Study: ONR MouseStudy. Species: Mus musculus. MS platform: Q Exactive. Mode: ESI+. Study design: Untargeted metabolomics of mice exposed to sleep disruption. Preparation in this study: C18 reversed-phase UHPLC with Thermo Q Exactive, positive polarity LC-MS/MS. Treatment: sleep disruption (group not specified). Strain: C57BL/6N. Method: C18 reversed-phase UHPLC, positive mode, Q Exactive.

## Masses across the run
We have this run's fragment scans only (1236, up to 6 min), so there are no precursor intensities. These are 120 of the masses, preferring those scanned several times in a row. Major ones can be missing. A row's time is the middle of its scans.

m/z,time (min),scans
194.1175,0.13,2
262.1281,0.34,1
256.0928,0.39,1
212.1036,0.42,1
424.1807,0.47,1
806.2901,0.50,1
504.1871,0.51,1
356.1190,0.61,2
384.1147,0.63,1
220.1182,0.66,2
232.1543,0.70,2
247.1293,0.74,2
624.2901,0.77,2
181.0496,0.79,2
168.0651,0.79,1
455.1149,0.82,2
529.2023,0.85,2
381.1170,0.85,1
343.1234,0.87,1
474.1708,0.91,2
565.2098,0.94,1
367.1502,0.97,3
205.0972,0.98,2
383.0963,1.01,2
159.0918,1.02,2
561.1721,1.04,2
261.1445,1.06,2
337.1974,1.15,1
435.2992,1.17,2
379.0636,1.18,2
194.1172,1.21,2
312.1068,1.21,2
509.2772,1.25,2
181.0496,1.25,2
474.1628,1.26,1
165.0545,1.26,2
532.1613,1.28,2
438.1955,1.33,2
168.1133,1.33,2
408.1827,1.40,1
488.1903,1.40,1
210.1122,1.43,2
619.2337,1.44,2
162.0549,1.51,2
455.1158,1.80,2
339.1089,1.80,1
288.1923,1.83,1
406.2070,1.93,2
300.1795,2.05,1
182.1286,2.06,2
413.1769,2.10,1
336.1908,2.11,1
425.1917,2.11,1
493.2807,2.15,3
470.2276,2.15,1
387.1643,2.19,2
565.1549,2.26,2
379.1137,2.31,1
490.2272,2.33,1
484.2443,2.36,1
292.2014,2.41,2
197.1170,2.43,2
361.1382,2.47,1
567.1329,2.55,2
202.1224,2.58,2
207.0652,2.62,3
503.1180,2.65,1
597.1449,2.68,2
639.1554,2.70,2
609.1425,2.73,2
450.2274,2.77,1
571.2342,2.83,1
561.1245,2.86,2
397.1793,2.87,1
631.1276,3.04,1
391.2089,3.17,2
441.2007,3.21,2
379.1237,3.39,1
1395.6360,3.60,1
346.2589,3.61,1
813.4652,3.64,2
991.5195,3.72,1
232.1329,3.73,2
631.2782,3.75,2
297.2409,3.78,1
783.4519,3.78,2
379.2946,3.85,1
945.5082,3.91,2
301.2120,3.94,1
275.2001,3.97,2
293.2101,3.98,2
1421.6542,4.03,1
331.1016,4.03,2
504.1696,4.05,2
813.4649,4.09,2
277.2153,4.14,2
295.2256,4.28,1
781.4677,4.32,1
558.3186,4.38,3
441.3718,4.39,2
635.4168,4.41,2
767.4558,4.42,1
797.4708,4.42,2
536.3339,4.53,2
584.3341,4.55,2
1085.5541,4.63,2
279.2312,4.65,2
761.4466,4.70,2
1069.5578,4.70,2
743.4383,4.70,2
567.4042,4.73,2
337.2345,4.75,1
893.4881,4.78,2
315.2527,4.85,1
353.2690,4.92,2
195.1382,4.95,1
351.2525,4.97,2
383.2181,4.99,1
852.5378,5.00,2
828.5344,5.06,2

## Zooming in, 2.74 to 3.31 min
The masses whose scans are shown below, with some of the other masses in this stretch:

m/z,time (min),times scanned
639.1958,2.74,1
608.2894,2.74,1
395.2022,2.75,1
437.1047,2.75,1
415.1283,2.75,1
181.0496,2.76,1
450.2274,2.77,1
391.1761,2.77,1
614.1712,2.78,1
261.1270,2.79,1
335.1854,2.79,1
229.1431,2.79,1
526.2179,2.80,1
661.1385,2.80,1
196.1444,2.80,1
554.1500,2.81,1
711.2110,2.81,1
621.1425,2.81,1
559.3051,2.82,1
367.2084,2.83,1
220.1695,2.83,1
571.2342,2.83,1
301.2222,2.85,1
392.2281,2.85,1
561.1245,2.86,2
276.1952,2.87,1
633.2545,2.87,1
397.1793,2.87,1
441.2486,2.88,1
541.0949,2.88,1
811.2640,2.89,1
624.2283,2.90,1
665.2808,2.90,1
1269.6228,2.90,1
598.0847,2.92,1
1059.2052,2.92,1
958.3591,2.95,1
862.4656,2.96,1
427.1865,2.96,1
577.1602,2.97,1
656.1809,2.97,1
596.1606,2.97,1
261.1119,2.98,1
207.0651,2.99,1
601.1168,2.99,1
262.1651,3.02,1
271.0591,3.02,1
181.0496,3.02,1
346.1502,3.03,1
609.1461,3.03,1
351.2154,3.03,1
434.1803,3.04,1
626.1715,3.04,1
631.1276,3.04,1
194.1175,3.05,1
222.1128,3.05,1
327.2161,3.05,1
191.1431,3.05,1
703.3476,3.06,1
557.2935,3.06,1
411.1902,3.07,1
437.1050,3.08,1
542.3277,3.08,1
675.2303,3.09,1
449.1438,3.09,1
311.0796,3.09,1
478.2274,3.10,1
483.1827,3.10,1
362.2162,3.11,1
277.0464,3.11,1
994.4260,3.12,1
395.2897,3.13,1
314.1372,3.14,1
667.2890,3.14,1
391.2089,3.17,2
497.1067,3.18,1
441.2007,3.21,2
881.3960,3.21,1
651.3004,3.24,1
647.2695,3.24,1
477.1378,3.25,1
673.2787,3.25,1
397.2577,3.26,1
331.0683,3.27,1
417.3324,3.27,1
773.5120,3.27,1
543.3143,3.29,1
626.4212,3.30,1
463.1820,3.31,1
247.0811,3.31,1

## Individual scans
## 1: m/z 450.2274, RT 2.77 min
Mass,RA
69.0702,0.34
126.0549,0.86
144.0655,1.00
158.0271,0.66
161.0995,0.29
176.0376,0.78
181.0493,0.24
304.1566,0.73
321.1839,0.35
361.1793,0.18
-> Ion C19H36N3O7S+, likely [M+H]+ of C19H35N3O7S; structure open. Estimated probability 0.78.
Peak formulas, by exact mass:
69.0702: C5H9+
126.0549: C6H8NO2+
144.0655: C6H10NO3+
158.0271: C6H8NO2S+
161.0995: C8H17OS+
176.0376: C6H10NO3S+
181.0493: C9H9O4+
304.1566: C14H26NO4S+
321.1839: C14H29N2O4S+
361.1793: C16H29N2O5S+ (loss of C3H7NO2)

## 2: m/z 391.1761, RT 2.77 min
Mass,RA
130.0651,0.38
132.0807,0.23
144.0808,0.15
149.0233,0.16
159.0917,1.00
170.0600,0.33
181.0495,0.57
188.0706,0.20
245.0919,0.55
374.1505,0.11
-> Putatively H-trp-trp-oh (C22H22N4O3, [M+H]+): NC(Cc1c[nH]c2ccccc12)C(=O)NC(Cc1c[nH]c2ccccc12)C(=O)O. Class: Organic acids and derivatives / Carboxylic acids and derivatives.
Peak formulas, by exact mass:
130.0651: C9H8N+ indolylmethyl (quinolinium)
132.0807: C9H10N+
144.0808: C10H10N+
149.0233: C8H5O3+
159.0917: C10H11N2+ tryptophan immonium
170.0600: C11H8NO+
188.0706: C11H10NO2+
245.0919: C13H13N2O3+
374.1505: C22H20N3O3+ (loss of NH3)

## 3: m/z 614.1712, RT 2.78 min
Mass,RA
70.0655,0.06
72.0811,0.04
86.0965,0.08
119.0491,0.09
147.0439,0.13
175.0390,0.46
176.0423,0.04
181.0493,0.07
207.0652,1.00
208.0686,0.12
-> Composition C26H32NO16+; not identified further. Estimated probability 0.94.
Peak formulas, by exact mass:
119.0491: C8H7O+
147.0439: C9H7O2+
175.0390: C10H7O3+
181.0493: C9H9O4+
207.0652: C11H11O4+

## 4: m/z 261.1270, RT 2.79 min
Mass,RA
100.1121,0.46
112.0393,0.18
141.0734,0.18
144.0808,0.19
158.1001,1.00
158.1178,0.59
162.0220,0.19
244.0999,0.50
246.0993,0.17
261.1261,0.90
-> Tentatively 2-[(2-pentyl-1,3-thiazolidine-4-carbonyl)amino]acetic acid, CCCCCC1NC(C(=O)NCC(=O)O)CS1 or a related isomer (C11H20N2O3S, [M+H]+). Estimated probability 0.65. Likely class: Carboxylic acids and derivatives.
Peak formulas, by exact mass:
100.1121: C6H14N+
112.0393: C5H6NO2+
141.0734: C8H13S+
144.0808: C10H10N+
158.1001: C8H16NS+
158.1178: C8H16NO2+
162.0220: C5H8NO3S+ (loss of C6H13N)
244.0999: C11H18NO3S+ (loss of NH3)
261.1261: C11H21N2O3S+ (precursor)

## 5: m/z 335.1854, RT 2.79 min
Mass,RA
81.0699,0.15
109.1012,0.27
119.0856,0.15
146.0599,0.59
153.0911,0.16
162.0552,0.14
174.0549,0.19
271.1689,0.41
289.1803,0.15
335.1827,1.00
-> Neutral losses: CH2O2 to 289.1803, CH2O2 + H2O to 271.1689. Fragments with one fitting formula: 119.0856 C9H11+, 109.1012 C8H13+, 81.0699 C6H9+.

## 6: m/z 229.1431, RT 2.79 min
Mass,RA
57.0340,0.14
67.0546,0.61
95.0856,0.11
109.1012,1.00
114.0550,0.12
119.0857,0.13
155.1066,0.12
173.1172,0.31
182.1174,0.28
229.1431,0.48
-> Ion C12H21O4+, likely [M+H]+ of C12H20O4; structure open. Estimated probability 0.94.
Peak formulas, by exact mass:
57.0340: C3H5O+
67.0546: C5H7+
95.0856: C7H11+
109.1012: C8H13+
119.0857: C9H11+
155.1066: C9H15O2+ (loss of C3H6O2)
173.1172: C9H17O3+ (loss of C3H4O)
229.1431: C12H21O4+ (precursor)

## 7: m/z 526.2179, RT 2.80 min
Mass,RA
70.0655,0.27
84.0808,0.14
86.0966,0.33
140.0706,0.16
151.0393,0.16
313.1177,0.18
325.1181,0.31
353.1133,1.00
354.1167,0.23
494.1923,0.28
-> Tentative composition C27H32N3O8+. Estimated probability 0.53.
Peak formulas, by exact mass:
70.0655: C4H8N+
84.0808: C5H10N+
86.0966: C5H12N+
140.0706: C7H10NO2+
151.0393: C8H7O3+
313.1177: C17H17N2O4+
325.1181: C18H17N2O4+
353.1133: C19H17N2O5+
494.1923: C26H28N3O7+ (loss of CH4O)

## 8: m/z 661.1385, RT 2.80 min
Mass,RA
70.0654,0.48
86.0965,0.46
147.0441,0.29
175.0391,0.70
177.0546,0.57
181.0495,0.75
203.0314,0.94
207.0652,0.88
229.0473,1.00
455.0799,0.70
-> Fragments with one fitting formula: 86.0965 C5H12N+, 70.0654 C4H8N+. Often a marker: 86.0965 (leucine or isoleucine immonium), 70.0654 (proline immonium); isomers are possible.

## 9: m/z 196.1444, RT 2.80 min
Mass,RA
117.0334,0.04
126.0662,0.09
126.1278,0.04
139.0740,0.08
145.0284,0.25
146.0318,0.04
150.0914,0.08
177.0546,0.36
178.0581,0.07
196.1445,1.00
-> Tentative composition C10H18N3O+. This spectrum alone may not be enough to confirm it.

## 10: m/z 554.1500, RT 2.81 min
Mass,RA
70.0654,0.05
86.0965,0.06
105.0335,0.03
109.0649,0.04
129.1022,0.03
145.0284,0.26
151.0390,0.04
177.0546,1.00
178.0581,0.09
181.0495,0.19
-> Ion C24H28NO14+, likely [M+NH4]+ of C24H24O14; structure open. Estimated probability 0.71.
Peak formulas, by exact mass:
145.0284: C9H5O2+
177.0546: C10H9O3+
181.0495: C9H9O4+
Possible structures for C24H24O14 [M+NH4]+ (probability):
COc1cc(C=CC(=O)OC(C(O)C(=O)O)C(O)C(OC(=O)c2ccc(O)c(OC)c2)C(=O)O)ccc1O (in silico) (7%)
COc1cc(C=CC(=O)OC(C(=O)O)C(O)C(O)C(OC(=O)c2ccc(O)c(OC)c2)C(=O)O)ccc1O (in silico) (6%)
something else (87%)

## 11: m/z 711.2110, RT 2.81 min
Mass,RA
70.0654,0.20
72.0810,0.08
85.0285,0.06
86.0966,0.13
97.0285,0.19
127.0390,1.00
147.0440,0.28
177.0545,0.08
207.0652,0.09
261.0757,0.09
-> Fragments with one fitting formula: 97.0285 C5H5O2+, 86.0966 C5H12N+, 85.0285 C4H5O2+, 72.0810 C4H10N+, 70.0654 C4H8N+. Often a marker: 70.0654 (proline immonium); isomers are possible.

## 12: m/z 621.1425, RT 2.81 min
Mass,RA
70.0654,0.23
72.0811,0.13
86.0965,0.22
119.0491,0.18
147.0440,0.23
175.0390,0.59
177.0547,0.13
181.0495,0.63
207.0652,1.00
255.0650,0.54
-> Fragments with one fitting formula: 86.0965 C5H12N+, 72.0811 C4H10N+, 70.0654 C4H8N+. Often a marker: 86.0965 (leucine or isoleucine immonium), 70.0654 (proline immonium); isomers are possible.

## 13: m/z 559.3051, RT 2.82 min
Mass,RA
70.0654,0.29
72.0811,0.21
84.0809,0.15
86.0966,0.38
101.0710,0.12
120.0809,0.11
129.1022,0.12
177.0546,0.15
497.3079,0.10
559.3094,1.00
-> Fragments with one fitting formula: 120.0809 C8H10N+, 101.0710 C4H9N2O+, 86.0966 C5H12N+, 84.0809 C5H10N+, 72.0811 C4H10N+, 70.0654 C4H8N+. Often a marker: 120.0809 (phenylalanine immonium), 86.0966 (leucine or isoleucine immonium), 84.0809 (lysine or pipecolate immonium); isomers are possible.

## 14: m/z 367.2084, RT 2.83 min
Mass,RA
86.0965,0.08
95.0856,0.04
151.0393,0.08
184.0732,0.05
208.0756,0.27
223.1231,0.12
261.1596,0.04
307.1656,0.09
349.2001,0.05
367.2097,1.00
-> Fragments with one fitting formula: 95.0856 C7H11+, 86.0965 C5H12N+.

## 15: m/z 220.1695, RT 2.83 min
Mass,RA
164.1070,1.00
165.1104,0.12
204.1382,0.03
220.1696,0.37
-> Ion C14H22NO+, likely [M+H]+ of C14H21NO; structure open. Estimated probability 0.90.
Peak formulas, by exact mass:
164.1070: C10H14NO+ (loss of C4H8)
220.1696: C14H22NO+ (precursor)
Possible structures for C14H21NO [M+H]+ (probability):
6-Ethoxy-2,3,4-trimethyl-1,2,3,4-tetrahydroquinoline, CCOc1ccc2c(c1)C(C)CC(C)(C)N2 (11%)
something else (89%)

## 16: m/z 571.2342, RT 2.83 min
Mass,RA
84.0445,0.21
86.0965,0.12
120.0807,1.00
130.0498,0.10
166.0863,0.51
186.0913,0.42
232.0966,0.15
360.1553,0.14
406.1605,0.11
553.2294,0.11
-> Fragments with one fitting formula: 130.0498 C5H8NO3+, 120.0807 C8H10N+, 86.0965 C5H12N+, 84.0445 C4H6NO+. Often a marker: 120.0807 (phenylalanine immonium), 84.0445 (glutamate or glutamine fragment); isomers are possible.

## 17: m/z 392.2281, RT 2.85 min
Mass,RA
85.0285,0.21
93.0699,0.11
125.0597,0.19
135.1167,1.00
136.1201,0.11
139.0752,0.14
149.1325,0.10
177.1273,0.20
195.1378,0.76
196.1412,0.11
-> [M+NH4]+, C18H30O8, CCC=CCC1C(CC(=O)O)CCC1OC1OC(CO)C(O)C(O)C1O, 2-[2-[(Z)-pent-2-enyl]-3-[3,4,5-trihydroxy-6-(hydroxymethyl)oxan-2-yl]oxycyclopentyl]acetic acid [level 2] Isomers are not excluded. Compound class: Lipids and lipid-like molecules / Fatty Acyls.
Peak formulas, by exact mass:
85.0285: C4H5O2+
93.0699: C7H9+
125.0597: C7H9O2+
135.1167: C10H15+
139.0752: C8H11O2+
149.1325: C11H17+
177.1273: C12H17O+
195.1378: C12H19O2+

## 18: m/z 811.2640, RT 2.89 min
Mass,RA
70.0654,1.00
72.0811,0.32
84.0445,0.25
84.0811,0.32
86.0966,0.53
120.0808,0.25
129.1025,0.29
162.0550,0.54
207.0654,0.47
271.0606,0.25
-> Fragments with one fitting formula: 129.1025 C6H13N2O+, 120.0808 C8H10N+, 86.0966 C5H12N+, 84.0811 C5H10N+, 84.0445 C4H6NO+, 72.0811 C4H10N+, 70.0654 C4H8N+. Often a marker: 120.0808 (phenylalanine immonium), 86.0966 (leucine or isoleucine immonium), 84.0811 (lysine or pipecolate immonium); isomers are possible.

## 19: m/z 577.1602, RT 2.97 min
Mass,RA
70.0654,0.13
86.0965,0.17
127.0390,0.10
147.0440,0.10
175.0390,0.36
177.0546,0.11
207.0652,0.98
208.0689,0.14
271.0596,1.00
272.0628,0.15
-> Fragments with one fitting formula: 86.0965 C5H12N+, 70.0654 C4H8N+.

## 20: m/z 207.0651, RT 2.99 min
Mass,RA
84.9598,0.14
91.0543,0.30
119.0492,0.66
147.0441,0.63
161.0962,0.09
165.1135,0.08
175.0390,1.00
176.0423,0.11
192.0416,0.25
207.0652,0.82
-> Composition C11H11O4+; not identified further. Estimated probability 1.00. Likely class: Cinnamic acids and derivatives.
Peak formulas, by exact mass:
91.0543: C7H7+
119.0492: C8H7O+ (loss of C3H4O3)
147.0441: C9H7O2+ (loss of C2H4O2)
175.0390: C10H7O3+ (loss of CH4O)
192.0416: C10H8O4+•
207.0652: C11H11O4+ (precursor)

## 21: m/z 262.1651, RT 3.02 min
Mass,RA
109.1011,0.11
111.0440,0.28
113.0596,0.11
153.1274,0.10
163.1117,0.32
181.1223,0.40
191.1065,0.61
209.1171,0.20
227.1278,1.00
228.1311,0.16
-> Ion C12H24NO5+, likely [M+NH4]+ of C12H20O5; structure open. Estimated probability 0.98.
Peak formulas, by exact mass:
109.1011: C8H13+
111.0440: C6H7O2+
113.0596: C6H9O2+
153.1274: C10H17O+
163.1117: C11H15O+
181.1223: C11H17O2+
191.1065: C12H15O2+
209.1171: C12H17O3+ (loss of 2 H2O + NH3)
227.1278: C12H19O4+ (loss of H2O + NH3)

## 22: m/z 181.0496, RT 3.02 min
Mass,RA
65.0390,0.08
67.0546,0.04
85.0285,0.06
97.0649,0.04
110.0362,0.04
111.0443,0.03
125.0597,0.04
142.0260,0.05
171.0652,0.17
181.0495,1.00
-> Composition C9H9O4+; not identified further. May be an in-source fragment. Estimated probability 1.00.
Peak formulas, by exact mass:
65.0390: C5H5+
67.0546: C5H7+
85.0285: C4H5O2+ (loss of C5H4O2)
97.0649: C6H9O+ (loss of C3O3)
110.0362: C6H6O2+•
111.0443: C6H7O2+ (loss of C3H2O2)
125.0597: C7H9O2+ (loss of C2O2)
142.0260: C6H6O4+•
181.0495: C9H9O4+ (precursor)

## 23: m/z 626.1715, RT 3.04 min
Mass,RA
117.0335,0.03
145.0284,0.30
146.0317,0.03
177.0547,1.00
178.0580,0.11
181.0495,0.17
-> Ion C27H32NO16+, likely [M+NH4]+ of C27H28O16; structure open. Estimated probability 0.75.
Peak formulas, by exact mass:
145.0284: C9H5O2+
177.0547: C10H9O3+
181.0495: C9H9O4+

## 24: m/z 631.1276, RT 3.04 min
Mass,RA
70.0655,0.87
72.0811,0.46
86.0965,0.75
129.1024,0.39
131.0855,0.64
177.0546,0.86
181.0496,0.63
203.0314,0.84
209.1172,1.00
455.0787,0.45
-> Comes out with scan 23, and the two masses fit one molecule, C27H28O16, as [M+NH4]+ there and [M+Na]+ here. Without that clue: Fragments with one fitting formula: 131.0855 C10H11+, 129.1024 C6H13N2O+, 86.0965 C5H12N+, 72.0811 C4H10N+, 70.0655 C4H8N+. Often a marker: 70.0655 (proline immonium); isomers are possible.

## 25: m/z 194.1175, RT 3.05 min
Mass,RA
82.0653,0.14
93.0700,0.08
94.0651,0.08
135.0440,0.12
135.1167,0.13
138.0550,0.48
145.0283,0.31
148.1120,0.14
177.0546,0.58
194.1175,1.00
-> Ion C11H16NO2+, likely [M+H]+ of C11H15NO2; structure open. Estimated probability 0.78.
Peak formulas, by exact mass:
82.0653: C5H8N+
93.0700: C7H9+
94.0651: C6H8N+
135.0440: C8H7O2+ (loss of C3H9N)
135.1167: C10H15+ (loss of CHNO2)
138.0550: C7H8NO2+ (loss of C4H8)
148.1120: C10H14N+ (loss of CH2O2)
194.1175: C11H16NO2+ (precursor)

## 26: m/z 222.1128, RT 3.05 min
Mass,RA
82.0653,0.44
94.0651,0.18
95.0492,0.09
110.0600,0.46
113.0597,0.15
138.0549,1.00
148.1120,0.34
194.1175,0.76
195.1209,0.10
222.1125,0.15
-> Composition C12H16NO3+; not identified further. Estimated probability 0.99.
Peak formulas, by exact mass:
82.0653: C5H8N+
94.0651: C6H8N+
95.0492: C6H7O+
110.0600: C6H8NO+
113.0597: C6H9O2+
138.0549: C7H8NO2+ (loss of C5H8O)
148.1120: C10H14N+ (loss of C2H2O3)
194.1175: C11H16NO2+ (loss of CO)
222.1125: C12H16NO3+ (precursor)

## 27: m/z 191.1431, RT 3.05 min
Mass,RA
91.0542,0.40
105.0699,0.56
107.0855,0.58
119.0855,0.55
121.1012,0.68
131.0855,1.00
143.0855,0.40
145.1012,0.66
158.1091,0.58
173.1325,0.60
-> Composition C13H19O+; not identified further. Estimated probability 1.00.
Peak formulas, by exact mass:
91.0542: C7H7+
105.0699: C8H9+ (loss of C5H10O)
107.0855: C8H11+ (loss of C5H8O)
119.0855: C9H11+ (loss of C4H8O)
121.1012: C9H13+ (loss of C4H6O)
131.0855: C10H11+ (loss of C3H8O)
143.0855: C11H11+
145.1012: C11H13+ (loss of C2H6O)
158.1091: C12H14+•
173.1325: C13H17+ (loss of H2O)

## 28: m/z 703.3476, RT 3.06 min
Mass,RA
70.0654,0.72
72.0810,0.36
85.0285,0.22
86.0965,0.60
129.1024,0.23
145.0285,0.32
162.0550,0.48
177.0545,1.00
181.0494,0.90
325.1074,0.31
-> Fragments with one fitting formula: 129.1024 C6H13N2O+, 86.0965 C5H12N+, 85.0285 C4H5O2+, 72.0810 C4H10N+, 70.0654 C4H8N+. Often a marker: 86.0965 (leucine or isoleucine immonium), 70.0654 (proline immonium); isomers are possible.

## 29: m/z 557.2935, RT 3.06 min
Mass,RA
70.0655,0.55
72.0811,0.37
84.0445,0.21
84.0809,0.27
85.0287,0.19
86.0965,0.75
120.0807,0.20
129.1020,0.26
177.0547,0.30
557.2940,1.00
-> Tentative composition C27H42N4NaO7+. This ion alone may not settle the call. Estimated probability 0.55.
Peak formulas, by exact mass:
70.0655: C4H8N+
72.0811: C4H10N+
84.0445: C4H6NO+
84.0809: C5H10N+
85.0287: C4H5O2+
86.0965: C5H12N+
120.0807: C8H10N+
129.1020: C6H13N2O+
177.0547: C10H9O3+
557.2940: C27H42N4NaO7+ (precursor)

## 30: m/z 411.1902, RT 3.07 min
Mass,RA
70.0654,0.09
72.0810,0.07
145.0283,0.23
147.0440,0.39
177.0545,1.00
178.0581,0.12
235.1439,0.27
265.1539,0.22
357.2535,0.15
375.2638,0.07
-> Tentatively COc1cc(C=CC(=O)NCCCCNC(=O)C=Cc2ccc(O)cc2)ccc1O (C23H26N2O5, [M+H]+). Estimated probability 0.70. Likely class: Cinnamic acids and derivatives.
Peak formulas, by exact mass:
70.0654: C4H8N+
72.0810: C4H10N+
145.0283: C9H5O2+
147.0440: C9H7O2+
177.0545: C10H9O3+
235.1439: C13H19N2O2+
265.1539: C14H21N2O3+
Possible structures for C23H26N2O5 [M+H]+ (probability):
COc1cc(C=CC(=O)NCCCCNC(=O)C=Cc2ccc(O)cc2)ccc1O (70%)
Coumaroyl feruloylputrescine, COc1cc(C=CC(=O)N(CCCCN)C(=O)C=Cc2ccc(O)cc2)ccc1O (4%)
something else (26%)

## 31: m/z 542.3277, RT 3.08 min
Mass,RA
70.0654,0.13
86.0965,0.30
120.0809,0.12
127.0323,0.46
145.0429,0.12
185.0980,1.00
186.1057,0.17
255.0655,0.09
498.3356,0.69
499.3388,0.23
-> Fragments with one fitting formula: 120.0809 C8H10N+, 86.0965 C5H12N+, 70.0654 C4H8N+.

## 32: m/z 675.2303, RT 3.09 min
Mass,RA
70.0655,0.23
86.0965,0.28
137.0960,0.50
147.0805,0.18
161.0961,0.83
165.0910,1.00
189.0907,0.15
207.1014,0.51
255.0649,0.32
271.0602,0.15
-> Ranked ion formulas (unconfirmed): C21H43N2O22+, score 0.89. Under C21H43N2O22+: fragments: 271.0602 C15H11O5+, 255.0649 C15H11O4+, 207.1014 C12H15O3+, 189.0907 C12H13O2+, 165.0910 C10H13O2+, 161.0961 C11H13O+, 147.0805 C10H11O+, 137.0960 C9H13O+, 86.0965 C5H12N+, 70.0655 C4H8N+.

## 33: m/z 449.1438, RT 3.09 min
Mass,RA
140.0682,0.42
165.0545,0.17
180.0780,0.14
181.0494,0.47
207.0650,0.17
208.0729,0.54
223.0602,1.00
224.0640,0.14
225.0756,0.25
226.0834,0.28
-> Unassigned.

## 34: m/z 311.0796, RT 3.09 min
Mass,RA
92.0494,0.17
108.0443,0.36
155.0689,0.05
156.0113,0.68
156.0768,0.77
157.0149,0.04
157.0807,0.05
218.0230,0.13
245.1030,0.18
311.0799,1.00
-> [M+H]+ of Sulfadimethoxine (C12H14N4O4S); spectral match. c1cc(N)ccc1S(=O)(=O)Nc1cc(OC)nc(OC)n1 Alternative with the same formula: Sulfadoxine (COc1ncnc(NS(=O)(=O)c2ccc(N)cc2)c1OC). Belongs to Benzenoids > Benzene and substituted derivatives.
Peak formulas, by exact mass:
92.0494: C6H6N+
108.0443: C6H6NO+
156.0113: C6H6NO2S+
156.0768: C6H10N3O2+
218.0230: C6H8N3O4S+ (loss of C6H7N)
245.1030: C12H13N4O2+ (loss of H2O2S)
311.0799: C12H15N4O4S+ (precursor)

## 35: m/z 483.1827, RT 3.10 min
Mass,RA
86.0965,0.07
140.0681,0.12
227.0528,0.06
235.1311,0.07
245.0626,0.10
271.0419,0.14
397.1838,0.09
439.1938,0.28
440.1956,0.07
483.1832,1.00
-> Neutral losses: CO2 to 439.1938, C3H2O3 to 397.1838. Fragments with one fitting formula: 86.0965 C5H12N+. Often a marker: 86.0965 (leucine or isoleucine immonium); isomers are possible.

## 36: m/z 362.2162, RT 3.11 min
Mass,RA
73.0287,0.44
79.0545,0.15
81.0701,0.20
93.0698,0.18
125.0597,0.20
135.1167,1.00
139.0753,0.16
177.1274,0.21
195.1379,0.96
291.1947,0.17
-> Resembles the [M+NH4]+ spectrum of 2-[2-[(Z)-pent-2-enyl]-3-[3,4,5-trihydroxy-6-(hydroxymethyl)oxan-2-yl]oxycyclopentyl]acetic acid (CCC=CCC1C(CC(=O)O)CCC1OC1OC(CO)C(O)C(O)C1O, m/z 392.2279); the precursor differs by -CH2O. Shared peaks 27, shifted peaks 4. Formula C17H28O7, [M+NH4]+. The link is tentative.
Peak formulas, by exact mass:
79.0545: C6H7+
81.0701: C6H9+
93.0698: C7H9+
125.0597: C7H9O2+
135.1167: C10H15+
139.0753: C8H11O2+
177.1274: C12H17O+
195.1379: C12H19O2+

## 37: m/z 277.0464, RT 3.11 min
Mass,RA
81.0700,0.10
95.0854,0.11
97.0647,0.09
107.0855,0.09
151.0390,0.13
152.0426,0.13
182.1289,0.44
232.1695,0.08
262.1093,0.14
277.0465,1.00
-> Composition C15H10NaO4+; not identified further. This ion alone may not settle the call.

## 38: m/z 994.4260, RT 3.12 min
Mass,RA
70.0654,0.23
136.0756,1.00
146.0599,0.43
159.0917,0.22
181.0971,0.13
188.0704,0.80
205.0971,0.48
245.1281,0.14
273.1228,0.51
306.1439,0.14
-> Fragments with one fitting formula: 159.0917 C10H11N2+, 70.0654 C4H8N+. Often a marker: 159.0917 (tryptophan immonium), 70.0654 (proline immonium); isomers are possible.

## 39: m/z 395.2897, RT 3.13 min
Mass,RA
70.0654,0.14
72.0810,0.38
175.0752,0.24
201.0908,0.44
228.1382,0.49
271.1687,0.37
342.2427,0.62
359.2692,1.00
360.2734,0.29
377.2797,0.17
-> Ion C22H39N2O4+, likely [M+H]+ of C22H38N2O4; structure open. Estimated probability 0.90.
Peak formulas, by exact mass:
70.0654: C4H8N+
72.0810: C4H10N+
175.0752: C11H11O2+
201.0908: C13H13O2+
342.2427: C22H32NO2+ (loss of 2 H2O + NH3)
359.2692: C22H35N2O2+ (loss of 2 H2O)
377.2797: C22H37N2O3+ (loss of H2O)

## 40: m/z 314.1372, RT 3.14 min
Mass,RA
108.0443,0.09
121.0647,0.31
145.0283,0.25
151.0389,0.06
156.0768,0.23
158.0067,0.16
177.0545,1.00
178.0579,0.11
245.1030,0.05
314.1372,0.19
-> Formula C18H19NO4, ion [M+H]+. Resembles feruloyltyramine (COc1cc(C=CC(O)=NCCc2ccc(O)cc2)ccc1O) but not peak for peak; possibly an isomer. Compound class: Benzenoids / Phenols.
Peak formulas, by exact mass:
121.0647: C8H9O+
145.0283: C9H5O2+
177.0545: C10H9O3+
314.1372: C18H20NO4+ (precursor)

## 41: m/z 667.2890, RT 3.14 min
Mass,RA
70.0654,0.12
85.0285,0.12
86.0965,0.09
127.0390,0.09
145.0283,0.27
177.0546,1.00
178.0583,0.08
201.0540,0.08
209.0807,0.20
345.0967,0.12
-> Tentative composition C35H43N2O11+. A better scan would help confirm this. Estimated probability 0.66.
Peak formulas, by exact mass:
70.0654: C4H8N+
85.0285: C4H5O2+
86.0965: C5H12N+
127.0390: C6H7O3+
145.0283: C9H5O2+
177.0546: C10H9O3+
201.0540: C12H9O3+
209.0807: C11H13O4+
345.0967: C18H17O7+

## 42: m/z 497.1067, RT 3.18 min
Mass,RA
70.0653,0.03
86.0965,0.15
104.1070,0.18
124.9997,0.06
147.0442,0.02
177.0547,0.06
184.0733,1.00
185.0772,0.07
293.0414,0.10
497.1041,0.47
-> Fragments with one fitting formula: 104.1070 C5H14NO+, 86.0965 C5H12N+. Often a marker: 104.1070 (choline); isomers are possible. Ranked ion formulas (unconfirmed): C19H22N4O10P+, score 0.16.

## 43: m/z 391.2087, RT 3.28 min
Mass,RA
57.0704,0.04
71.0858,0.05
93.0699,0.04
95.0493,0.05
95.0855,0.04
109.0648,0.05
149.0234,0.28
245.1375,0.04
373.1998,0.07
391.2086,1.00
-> Neutral losses: H2O to 373.1998. Fragments with one fitting formula: 95.0855 C7H11+, 95.0493 C6H7O+, 93.0699 C7H9+, 71.0858 C5H11+, 57.0704 C4H9+.

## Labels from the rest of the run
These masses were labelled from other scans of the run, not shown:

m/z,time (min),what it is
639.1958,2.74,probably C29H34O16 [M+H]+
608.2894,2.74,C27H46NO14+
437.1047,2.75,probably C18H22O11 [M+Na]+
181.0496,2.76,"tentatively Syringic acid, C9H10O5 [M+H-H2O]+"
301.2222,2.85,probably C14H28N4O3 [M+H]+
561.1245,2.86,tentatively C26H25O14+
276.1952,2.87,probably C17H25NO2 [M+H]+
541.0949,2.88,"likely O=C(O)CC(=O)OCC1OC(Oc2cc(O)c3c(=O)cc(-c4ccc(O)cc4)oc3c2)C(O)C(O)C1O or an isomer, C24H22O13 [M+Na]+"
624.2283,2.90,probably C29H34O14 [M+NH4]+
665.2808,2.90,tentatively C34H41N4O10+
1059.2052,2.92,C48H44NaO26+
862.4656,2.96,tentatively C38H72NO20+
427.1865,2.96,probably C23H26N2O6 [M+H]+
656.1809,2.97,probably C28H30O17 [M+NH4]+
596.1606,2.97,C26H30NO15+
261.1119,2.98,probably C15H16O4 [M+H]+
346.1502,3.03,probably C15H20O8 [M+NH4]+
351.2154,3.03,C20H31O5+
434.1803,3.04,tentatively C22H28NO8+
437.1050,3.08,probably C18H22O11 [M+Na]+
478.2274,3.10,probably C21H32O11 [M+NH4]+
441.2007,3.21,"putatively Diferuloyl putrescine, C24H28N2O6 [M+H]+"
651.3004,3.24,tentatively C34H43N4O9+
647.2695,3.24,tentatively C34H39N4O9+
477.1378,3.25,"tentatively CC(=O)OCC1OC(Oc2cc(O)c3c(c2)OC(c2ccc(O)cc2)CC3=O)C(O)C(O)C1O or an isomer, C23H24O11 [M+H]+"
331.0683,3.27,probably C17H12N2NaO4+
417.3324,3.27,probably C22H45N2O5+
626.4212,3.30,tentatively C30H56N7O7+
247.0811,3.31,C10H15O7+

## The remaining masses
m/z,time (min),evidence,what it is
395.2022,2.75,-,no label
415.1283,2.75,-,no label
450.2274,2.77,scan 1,probably C19H35N3O7S [M+H]+
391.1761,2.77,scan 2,"putatively H-trp-trp-oh, C22H22N4O3 [M+H]+"
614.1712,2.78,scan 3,C26H32NO16+
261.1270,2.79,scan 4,"tentatively 2-[(2-pentyl-1,3-thiazolidine-4-carbonyl)amino]acetic acid or an isomer, C11H20N2O3S [M+H]+"
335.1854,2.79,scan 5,no label
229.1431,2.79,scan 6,probably C12H20O4 [M+H]+
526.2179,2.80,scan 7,tentatively C27H32N3O8+
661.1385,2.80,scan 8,no label
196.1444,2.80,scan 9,tentatively C10H18N3O+
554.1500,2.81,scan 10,probably C24H24O14 [M+NH4]+
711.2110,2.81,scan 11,no label
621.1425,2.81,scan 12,no label
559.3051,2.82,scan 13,no label
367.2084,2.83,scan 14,no label
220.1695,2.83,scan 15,probably C14H21NO [M+H]+
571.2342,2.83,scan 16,no label
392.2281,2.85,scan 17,"putatively 2-[2-[(Z)-pent-2-enyl]-3-[3,4,5-trihydroxy-6-(hydroxymethyl)oxan-2-yl]oxycyclopentyl]acetic acid or an isomer, C18H30O8 [M+NH4]+"
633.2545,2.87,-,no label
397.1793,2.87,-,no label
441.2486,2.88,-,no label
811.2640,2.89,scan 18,no label
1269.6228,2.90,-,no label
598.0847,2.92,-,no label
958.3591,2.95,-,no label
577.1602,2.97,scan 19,no label
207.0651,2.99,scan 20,C11H11O4+
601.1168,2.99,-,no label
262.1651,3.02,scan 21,probably C12H20O5 [M+NH4]+
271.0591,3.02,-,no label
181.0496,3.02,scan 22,C9H9O4+
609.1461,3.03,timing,probably [M+H]+ of the molecule that gives 626.1715 (C27H28O16)
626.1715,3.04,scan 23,probably C27H28O16 [M+NH4]+
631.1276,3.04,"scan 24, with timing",probably [M+Na]+ of the molecule that gives 626.1715 (C27H28O16)
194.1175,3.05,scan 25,probably C11H15NO2 [M+H]+
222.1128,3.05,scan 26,C12H16NO3+
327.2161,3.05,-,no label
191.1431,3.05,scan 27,C13H19O+
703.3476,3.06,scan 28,no label
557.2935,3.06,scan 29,tentatively C27H42N4NaO7+
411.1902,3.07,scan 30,"tentatively COc1cc(C=CC(=O)NCCCCNC(=O)C=Cc2ccc(O)cc2)ccc1O, C23H26N2O5 [M+H]+"
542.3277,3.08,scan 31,no label
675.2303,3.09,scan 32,no label
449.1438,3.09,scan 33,no label
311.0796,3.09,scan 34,"putatively Sulfadimethoxine or an isomer, C12H14N4O4S [M+H]+, often an added standard"
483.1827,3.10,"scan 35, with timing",probably [M+Na]+ of the molecule that gives 478.2274 (C21H32O11)
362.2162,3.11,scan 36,probably C17H28O7 [M+NH4]+
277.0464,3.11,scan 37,probably C15H10NaO4+
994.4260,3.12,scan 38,no label
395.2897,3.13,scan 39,probably C22H38N2O4 [M+H]+
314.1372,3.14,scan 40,"tentatively feruloyltyramine or an isomer, C18H19NO4 [M+H]+"
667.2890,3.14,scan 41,tentatively C35H43N2O11+
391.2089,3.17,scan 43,no label
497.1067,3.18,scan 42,no label
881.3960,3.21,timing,probably [2M+H]+ of the molecule that gives 441.2007 (putatively Diferuloyl putrescine)
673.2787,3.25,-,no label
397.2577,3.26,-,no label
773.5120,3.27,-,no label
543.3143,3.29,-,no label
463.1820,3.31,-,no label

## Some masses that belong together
- At 3.04 min, 3 masses probably come from one molecule, C27H28O16: 626.1715 [M+NH4]+, 609.1461 [M+H]+ and 631.1276 [M+Na]+.
- At 3.10 min, 2 masses probably come from one molecule, C21H32O11: 478.2274 [M+NH4]+ and 483.1827 [M+Na]+.
- At 3.21 min, 2 masses probably come from one molecule, putatively Diferuloyl putrescine (C24H28N2O6): 441.2007 [M+H]+ and 881.3960 [2M+H]+.